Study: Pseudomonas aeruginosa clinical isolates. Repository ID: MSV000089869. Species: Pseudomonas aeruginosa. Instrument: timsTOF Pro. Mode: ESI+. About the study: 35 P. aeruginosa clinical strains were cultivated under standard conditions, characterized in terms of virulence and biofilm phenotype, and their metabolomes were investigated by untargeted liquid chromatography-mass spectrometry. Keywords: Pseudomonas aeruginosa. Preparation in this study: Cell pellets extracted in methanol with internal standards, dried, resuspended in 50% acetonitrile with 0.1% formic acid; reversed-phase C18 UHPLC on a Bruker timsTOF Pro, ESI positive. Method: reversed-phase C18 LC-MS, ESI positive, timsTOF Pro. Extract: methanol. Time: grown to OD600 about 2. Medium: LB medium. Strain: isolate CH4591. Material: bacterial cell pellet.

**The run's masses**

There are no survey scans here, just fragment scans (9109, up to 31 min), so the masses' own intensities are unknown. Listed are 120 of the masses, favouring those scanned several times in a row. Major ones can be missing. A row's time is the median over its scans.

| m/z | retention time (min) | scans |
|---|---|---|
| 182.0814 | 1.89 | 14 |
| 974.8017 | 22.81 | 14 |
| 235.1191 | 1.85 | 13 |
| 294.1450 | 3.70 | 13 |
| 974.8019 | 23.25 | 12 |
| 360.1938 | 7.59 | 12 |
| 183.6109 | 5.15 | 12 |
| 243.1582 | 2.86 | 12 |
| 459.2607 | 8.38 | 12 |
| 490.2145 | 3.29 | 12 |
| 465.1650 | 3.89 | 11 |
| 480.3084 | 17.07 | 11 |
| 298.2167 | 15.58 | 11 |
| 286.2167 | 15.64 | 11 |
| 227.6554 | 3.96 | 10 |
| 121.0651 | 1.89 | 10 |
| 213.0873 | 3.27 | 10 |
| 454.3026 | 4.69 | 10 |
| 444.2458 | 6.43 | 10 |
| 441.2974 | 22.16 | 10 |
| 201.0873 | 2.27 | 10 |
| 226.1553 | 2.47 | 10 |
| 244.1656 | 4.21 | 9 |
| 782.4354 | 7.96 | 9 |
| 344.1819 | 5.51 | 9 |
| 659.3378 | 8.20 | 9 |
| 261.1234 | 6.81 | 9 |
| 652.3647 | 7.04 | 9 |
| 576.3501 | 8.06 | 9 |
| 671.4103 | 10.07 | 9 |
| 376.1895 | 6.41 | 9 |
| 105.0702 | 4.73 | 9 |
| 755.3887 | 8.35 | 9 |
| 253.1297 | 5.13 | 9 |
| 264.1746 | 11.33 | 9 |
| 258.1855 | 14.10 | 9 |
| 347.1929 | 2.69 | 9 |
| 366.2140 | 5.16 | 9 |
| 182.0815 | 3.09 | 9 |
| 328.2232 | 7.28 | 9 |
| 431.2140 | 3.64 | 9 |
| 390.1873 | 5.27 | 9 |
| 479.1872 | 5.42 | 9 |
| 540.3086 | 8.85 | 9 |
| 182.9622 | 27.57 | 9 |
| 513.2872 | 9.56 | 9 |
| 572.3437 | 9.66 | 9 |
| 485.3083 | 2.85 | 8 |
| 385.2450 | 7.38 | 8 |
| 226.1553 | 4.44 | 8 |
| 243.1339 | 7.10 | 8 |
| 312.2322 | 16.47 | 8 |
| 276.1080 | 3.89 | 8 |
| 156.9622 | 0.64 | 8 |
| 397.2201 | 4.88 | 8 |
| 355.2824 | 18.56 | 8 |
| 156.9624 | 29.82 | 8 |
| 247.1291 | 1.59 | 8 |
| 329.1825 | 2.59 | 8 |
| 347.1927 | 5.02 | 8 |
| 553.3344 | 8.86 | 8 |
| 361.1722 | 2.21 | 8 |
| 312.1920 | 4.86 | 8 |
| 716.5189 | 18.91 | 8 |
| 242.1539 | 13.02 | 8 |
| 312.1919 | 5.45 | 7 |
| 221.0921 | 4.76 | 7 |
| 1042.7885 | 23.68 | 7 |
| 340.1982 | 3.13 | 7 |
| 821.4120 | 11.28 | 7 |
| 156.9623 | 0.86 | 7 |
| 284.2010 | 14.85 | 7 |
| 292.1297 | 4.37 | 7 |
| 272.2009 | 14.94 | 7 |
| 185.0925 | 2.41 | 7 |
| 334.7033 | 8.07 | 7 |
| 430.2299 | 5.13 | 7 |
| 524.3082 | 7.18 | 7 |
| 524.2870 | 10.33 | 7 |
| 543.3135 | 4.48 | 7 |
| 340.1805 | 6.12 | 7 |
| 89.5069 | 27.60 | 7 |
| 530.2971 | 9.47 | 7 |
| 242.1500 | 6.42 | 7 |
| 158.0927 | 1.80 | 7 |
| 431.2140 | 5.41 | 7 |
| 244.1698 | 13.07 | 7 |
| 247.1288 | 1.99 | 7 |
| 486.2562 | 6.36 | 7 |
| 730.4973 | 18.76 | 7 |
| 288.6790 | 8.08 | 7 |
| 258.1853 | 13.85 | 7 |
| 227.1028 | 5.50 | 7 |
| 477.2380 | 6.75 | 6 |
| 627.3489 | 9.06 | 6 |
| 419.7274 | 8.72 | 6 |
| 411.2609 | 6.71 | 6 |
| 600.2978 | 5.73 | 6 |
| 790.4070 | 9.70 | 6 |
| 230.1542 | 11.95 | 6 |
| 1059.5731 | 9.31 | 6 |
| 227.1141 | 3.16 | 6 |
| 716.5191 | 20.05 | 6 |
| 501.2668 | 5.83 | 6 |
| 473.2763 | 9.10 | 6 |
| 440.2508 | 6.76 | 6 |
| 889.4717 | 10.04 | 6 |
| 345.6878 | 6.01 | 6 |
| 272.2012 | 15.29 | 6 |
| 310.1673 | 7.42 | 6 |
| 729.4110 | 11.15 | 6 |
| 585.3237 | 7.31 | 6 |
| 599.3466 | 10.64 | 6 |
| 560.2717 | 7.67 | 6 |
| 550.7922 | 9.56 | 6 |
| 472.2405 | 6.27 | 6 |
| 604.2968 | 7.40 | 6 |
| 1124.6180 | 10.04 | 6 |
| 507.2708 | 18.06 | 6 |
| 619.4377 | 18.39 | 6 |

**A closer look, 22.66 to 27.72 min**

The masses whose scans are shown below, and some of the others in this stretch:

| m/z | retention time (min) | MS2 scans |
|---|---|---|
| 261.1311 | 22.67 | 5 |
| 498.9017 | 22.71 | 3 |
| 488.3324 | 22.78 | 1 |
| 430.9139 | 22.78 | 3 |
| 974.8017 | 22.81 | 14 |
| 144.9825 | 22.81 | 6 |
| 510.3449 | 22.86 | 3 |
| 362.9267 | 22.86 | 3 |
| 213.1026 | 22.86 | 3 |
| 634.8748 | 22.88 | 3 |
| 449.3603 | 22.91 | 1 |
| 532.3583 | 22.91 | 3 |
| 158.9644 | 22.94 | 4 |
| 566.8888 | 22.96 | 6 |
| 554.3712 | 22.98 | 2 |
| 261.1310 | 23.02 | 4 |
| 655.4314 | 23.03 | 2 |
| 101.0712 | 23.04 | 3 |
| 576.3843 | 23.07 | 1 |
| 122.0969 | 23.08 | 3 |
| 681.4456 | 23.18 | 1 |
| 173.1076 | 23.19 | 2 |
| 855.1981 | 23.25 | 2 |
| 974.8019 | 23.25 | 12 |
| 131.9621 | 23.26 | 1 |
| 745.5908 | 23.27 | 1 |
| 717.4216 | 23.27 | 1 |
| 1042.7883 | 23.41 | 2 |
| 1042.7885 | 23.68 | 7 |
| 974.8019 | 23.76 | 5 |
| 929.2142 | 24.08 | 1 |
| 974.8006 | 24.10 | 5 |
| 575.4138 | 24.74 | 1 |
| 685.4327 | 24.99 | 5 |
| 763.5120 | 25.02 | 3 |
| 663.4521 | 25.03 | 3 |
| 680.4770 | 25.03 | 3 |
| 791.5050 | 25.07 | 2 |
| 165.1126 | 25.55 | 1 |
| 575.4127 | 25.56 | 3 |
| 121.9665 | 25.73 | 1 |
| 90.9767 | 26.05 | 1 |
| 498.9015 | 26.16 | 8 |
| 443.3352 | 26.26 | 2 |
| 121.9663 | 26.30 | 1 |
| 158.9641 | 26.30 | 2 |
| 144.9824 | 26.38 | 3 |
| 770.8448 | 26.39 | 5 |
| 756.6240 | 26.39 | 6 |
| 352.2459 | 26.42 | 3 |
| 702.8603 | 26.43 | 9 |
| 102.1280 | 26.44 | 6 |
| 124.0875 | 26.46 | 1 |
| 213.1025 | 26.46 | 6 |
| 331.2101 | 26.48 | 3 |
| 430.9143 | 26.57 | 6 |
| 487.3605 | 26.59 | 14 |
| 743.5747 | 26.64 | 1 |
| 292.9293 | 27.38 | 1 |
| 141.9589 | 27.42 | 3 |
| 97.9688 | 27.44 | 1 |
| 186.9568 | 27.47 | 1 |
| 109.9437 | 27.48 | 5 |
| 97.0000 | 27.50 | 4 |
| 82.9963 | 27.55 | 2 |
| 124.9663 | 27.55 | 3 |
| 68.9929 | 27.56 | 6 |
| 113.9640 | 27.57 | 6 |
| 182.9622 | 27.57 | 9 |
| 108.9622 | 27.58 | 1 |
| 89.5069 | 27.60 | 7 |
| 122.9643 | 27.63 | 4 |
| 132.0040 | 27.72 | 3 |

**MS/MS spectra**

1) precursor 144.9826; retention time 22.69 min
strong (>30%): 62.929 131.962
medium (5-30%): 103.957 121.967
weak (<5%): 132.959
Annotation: Reads as inorganic or metal-containing ion.

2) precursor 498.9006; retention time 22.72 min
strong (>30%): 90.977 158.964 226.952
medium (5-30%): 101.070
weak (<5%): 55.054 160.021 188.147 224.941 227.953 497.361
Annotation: Reads as salt cluster ion.

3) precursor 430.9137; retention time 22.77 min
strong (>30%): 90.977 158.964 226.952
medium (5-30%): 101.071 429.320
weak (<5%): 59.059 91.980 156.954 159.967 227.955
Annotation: Reads as salt cluster ion.

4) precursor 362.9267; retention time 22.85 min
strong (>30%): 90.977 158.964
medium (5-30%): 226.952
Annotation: Reads as salt cluster ion.

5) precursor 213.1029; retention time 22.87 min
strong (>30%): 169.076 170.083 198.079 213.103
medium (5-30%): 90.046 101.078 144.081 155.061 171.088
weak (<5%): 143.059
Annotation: Ion C13H13N2O+, likely [M+H]+ of C13H12N2O; structure open. A better scan would help confirm this.
Ranked candidates for C13H12N2O [M+H]+:
- Harmine, COc1ccc2c(c1)[nH]c1c(C)nccc12 (39%)
- 6-Methoxyharman, COc1ccc2[nH]c3c(C)nccc3c2c1 (8%)
- 7-methoxy-1-methyl-2H-pyrido[3,4-b]indole, COc1ccc2c3cc[nH]c(C)c-3nc2c1 (5%)
- not listed (48%)
Annotated peaks:
- 144.081 C10H10N+ (C3H3NO lost)
- 155.061 C10H7N2+ (C3H6O lost)
- 169.076 C11H9N2+ (C2H4O lost)
- 198.079 C12H10N2O+•
- 213.103 C13H13N2O+ precursor

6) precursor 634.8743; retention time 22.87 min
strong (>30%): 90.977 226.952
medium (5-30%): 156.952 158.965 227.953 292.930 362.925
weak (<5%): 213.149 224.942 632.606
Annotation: Reads as salt cluster ion.

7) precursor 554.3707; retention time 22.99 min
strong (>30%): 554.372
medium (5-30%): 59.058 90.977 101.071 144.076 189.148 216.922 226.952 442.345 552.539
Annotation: Fragments with one fitting formula: 144.076 C5H10N3O2+, 101.071 C4H9N2O+.

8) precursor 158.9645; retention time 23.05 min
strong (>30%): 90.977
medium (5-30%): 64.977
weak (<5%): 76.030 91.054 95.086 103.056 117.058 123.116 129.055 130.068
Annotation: Reads as salt cluster ion.

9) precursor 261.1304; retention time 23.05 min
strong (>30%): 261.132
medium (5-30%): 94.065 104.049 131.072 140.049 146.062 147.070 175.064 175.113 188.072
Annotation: Fragments with one fitting formula: 94.065 C6H8N+.

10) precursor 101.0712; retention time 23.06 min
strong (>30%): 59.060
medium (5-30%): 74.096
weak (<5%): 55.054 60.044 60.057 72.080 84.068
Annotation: Ion C4H9N2O+, likely [M+H]+ of C4H8N2O; structure open. Likely class: Carboxylic acids and derivatives.
Ranked candidates for C4H8N2O [M+H]+:
- N-(1-aminoethylidene)acetamide, CC(=O)N=C(C)N (20%)
- N-(methyliminomethyl)acetamide, CN=CNC(C)=O (5%)
- not listed (75%)
Annotated peaks:
- 59.060 C2H7N2+ (C2H2O lost)

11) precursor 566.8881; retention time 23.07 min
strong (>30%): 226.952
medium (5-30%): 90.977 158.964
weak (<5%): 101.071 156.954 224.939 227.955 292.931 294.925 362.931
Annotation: Reads as salt cluster ion.

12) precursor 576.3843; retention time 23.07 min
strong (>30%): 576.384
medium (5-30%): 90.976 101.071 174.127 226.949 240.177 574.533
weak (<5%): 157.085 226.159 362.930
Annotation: Fragments with one fitting formula: 174.127 C12H16N+, 101.071 C4H9N2O+.

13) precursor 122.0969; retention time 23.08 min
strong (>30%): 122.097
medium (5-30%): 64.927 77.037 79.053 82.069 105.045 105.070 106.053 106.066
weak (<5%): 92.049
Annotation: Ion C8H12N+, likely [M+H]+ of C8H11N; structure open.

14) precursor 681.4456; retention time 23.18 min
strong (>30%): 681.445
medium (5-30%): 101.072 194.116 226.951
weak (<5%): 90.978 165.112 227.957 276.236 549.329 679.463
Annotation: Fragments with one fitting formula: 165.112 C7H17O4+, 101.072 C4H9N2O+.

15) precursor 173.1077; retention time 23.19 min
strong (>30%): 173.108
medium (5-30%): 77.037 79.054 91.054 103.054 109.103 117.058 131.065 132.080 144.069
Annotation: Best ion formula, uncertain: C11H13N2+.

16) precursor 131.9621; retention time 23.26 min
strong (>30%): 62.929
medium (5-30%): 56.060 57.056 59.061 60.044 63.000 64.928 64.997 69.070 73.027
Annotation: Reads as inorganic or metal-containing ion.

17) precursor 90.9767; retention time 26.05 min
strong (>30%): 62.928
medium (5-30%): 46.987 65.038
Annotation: Reads as salt cluster ion.

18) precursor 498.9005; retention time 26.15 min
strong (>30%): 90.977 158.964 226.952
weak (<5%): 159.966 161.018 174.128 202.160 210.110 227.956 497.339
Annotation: Reads as salt cluster ion.

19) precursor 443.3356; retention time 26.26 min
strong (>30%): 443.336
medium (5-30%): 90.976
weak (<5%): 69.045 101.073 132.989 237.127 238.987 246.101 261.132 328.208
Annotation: Fragments with one fitting formula: 69.045 C3H5N2+.

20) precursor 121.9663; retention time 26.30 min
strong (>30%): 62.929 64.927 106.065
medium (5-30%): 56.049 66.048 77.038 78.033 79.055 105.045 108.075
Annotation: Reads as inorganic or metal-containing ion. A better scan would help confirm this.

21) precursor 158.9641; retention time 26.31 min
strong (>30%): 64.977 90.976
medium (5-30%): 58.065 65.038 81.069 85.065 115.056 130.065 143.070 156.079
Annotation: Reads as salt cluster ion. A better scan would help confirm this.

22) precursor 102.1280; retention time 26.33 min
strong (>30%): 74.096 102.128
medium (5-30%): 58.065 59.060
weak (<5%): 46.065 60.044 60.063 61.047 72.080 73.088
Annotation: [M+H]+ of C6H15N, probably Triethylamine, CCN(CC)CC. Likely class: Organonitrogen compounds.
Ranked candidates for C6H15N [M+H]+:
- Triethylamine, CCN(CC)CC (73%)
- not listed (27%)
Annotated peaks:
- 58.065 C3H8N+ (C3H8 lost)
- 74.096 C4H12N+ (C2H4 lost)
- 102.128 C6H16N+ precursor

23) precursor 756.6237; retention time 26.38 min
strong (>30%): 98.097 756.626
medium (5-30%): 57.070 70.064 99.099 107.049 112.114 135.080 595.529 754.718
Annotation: Fragments with one fitting formula: 135.080 C9H11O+, 107.049 C7H7O+, 98.097 C6H12N+, 57.070 C4H9+.

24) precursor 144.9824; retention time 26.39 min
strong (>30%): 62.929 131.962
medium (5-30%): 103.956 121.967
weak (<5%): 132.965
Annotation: Reads as inorganic or metal-containing ion.

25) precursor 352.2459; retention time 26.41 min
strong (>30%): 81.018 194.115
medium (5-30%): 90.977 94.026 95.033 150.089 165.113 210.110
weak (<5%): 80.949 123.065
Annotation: Ion C18H35NNaO4+, likely [M+Na]+ of C18H35NO4; structure open.
Ranked candidates for C18H35NO4 [M+Na]+:
- CCCCCCCCC1OOC(CCCCCCCC(N)=O)O1 (in silico) (19%)
- not listed (81%)
Annotated peaks:
- 94.026 C3H5NNaO+
- 95.033 C2H7O4+
- 150.089 C7H13NNaO+
- 165.113 C7H17O4+ (C11H18NNa lost)
- 194.115 C9H17NNaO2+ (C9H18O2 lost)
- 210.110 C9H17NNaO3+ (C9H18O lost)

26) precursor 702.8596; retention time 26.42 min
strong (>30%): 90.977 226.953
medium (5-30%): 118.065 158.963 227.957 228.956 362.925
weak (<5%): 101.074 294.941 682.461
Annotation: Reads as salt cluster ion. A better scan would help confirm this.

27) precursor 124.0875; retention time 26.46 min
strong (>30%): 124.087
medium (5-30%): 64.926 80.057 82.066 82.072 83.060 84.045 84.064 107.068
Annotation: Best ion formula, uncertain: C6H10N3+. A better scan would help confirm this.

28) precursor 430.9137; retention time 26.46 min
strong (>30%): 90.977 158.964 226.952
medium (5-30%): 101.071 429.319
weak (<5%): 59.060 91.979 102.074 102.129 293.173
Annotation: Reads as salt cluster ion.

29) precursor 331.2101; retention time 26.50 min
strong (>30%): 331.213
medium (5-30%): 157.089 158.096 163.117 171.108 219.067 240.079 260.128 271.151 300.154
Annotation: No confident match or formula.

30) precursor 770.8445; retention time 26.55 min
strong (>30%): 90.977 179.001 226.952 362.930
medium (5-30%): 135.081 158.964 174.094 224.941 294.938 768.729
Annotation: Probably not a sample metabolite as such: salt cluster ion, C8H15O23P2Na10+.

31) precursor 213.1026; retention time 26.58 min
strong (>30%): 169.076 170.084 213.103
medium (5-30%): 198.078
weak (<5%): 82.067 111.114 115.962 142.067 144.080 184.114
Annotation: Ion C13H13N2O+, likely [M+H]+ of C13H12N2O; structure open. A better scan would help confirm this.
Ranked candidates for C13H12N2O [M+H]+:
- Harmine, COc1ccc2c(c1)[nH]c1c(C)nccc12 (39%)
- 6-Methoxyharman, COc1ccc2[nH]c3c(C)nccc3c2c1 (9%)
- not listed (52%)
Annotated peaks:
- 144.080 C10H10N+ (C3H3NO lost)
- 169.076 C11H9N2+ (C2H4O lost)
- 170.084 C11H10N2+•
- 213.103 C13H13N2O+ precursor

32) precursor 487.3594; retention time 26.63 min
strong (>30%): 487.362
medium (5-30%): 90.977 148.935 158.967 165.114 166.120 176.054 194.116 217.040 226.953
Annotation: Fragments with one fitting formula: 165.114 C8H13N4+.

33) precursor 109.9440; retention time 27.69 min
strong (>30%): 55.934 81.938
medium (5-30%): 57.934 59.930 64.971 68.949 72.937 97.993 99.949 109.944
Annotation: Reads as inorganic or metal-containing ion.

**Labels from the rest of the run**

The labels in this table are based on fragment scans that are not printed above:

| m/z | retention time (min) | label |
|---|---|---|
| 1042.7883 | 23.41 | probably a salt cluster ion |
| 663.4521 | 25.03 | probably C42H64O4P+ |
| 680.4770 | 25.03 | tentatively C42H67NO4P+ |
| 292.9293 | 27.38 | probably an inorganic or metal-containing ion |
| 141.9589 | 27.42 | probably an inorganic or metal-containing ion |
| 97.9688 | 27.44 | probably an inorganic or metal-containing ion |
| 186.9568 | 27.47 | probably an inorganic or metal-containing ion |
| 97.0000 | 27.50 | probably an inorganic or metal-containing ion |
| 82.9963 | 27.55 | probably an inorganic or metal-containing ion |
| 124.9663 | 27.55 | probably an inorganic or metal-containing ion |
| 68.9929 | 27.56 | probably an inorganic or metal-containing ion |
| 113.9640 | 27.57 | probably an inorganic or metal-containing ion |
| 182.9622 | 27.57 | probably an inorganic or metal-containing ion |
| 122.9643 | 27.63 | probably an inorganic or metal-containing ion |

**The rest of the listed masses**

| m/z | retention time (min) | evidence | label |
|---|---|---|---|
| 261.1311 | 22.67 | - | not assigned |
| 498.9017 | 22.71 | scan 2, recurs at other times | probably a salt cluster ion (perhaps background, or a peak's tail) |
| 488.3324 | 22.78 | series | likely a PEG-type polymer or detergent, one of a series 44.026 Da apart in neutral mass |
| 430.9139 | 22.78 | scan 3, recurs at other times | probably a salt cluster ion (perhaps background, or a peak's tail) |
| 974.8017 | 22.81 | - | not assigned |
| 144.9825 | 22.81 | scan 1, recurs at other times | probably an inorganic or metal-containing ion (perhaps background, or a peak's tail) |
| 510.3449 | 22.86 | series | likely a PEG-type polymer or detergent, one of a series 44.026 Da apart in neutral mass |
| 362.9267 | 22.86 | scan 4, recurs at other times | probably a salt cluster ion (perhaps background, or a peak's tail) |
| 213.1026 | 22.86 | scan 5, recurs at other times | probably C13H12N2O [M+H]+ (perhaps background, or a peak's tail) |
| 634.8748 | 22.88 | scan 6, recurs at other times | probably a salt cluster ion (perhaps background, or a peak's tail) |
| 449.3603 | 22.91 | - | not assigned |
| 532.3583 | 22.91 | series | likely a PEG-type polymer or detergent, one of a series 44.026 Da apart in neutral mass |
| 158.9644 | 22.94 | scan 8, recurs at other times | probably a salt cluster ion (perhaps background, or a peak's tail) |
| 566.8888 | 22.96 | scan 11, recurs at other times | probably a salt cluster ion (perhaps background, or a peak's tail) |
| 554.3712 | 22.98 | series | likely a PEG-type polymer or detergent, one of a series 44.026 Da apart in neutral mass |
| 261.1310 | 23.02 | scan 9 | not assigned |
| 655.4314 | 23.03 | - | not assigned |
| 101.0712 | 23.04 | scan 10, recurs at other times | probably C4H8N2O [M+H]+ (perhaps background, or a peak's tail) |
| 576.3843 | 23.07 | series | likely a PEG-type polymer or detergent, one of a series 44.026 Da apart in neutral mass |
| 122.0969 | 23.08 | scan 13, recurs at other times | probably C8H11N [M+H]+ (perhaps background, or a peak's tail) |
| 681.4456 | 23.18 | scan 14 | not assigned |
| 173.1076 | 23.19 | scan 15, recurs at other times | tentatively C11H13N2+ (perhaps background, or a peak's tail) |
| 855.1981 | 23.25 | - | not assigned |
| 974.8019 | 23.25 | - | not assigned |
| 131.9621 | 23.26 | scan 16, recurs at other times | probably an inorganic or metal-containing ion (perhaps background, or a peak's tail) |
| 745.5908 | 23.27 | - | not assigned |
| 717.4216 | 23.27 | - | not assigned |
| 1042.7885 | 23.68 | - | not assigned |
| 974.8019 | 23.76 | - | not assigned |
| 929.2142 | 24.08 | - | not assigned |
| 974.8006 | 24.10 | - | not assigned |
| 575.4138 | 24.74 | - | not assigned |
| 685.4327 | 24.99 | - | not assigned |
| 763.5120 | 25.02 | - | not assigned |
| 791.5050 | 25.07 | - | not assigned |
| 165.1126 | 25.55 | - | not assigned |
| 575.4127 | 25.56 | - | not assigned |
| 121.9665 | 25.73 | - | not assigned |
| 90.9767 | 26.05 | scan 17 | probably a salt cluster ion |
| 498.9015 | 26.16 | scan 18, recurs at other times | probably a salt cluster ion (perhaps background, or a peak's tail) |
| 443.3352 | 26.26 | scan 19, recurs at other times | not assigned (perhaps background, or a peak's tail) |
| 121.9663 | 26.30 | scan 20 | probably an inorganic or metal-containing ion |
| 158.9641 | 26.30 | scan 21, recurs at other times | probably a salt cluster ion (perhaps background, or a peak's tail) |
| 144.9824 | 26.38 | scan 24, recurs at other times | probably an inorganic or metal-containing ion (perhaps background, or a peak's tail) |
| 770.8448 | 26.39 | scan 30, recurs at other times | probably a salt cluster ion (perhaps background, or a peak's tail) |
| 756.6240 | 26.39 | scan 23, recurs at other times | not assigned (perhaps background, or a peak's tail) |
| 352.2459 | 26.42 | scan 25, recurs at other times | probably C18H35NO4 [M+Na]+ (perhaps background, or a peak's tail) |
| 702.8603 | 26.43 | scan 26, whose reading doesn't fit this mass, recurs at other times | not assigned (perhaps background, or a peak's tail) |
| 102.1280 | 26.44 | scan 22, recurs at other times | likely Triethylamine, C6H15N [M+H]+, usually a lab contaminant (perhaps background, or a peak's tail) |
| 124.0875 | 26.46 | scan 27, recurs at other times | tentatively C6H10N3+ (perhaps background, or a peak's tail) |
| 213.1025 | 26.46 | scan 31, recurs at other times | probably C13H12N2O [M+H]+ (perhaps background, or a peak's tail) |
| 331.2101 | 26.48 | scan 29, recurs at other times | not assigned (perhaps background, or a peak's tail) |
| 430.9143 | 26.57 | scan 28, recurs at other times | probably a salt cluster ion (perhaps background, or a peak's tail) |
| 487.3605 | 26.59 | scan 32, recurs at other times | not assigned (perhaps background, or a peak's tail) |
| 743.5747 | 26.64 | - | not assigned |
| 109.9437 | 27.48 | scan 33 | probably an inorganic or metal-containing ion |
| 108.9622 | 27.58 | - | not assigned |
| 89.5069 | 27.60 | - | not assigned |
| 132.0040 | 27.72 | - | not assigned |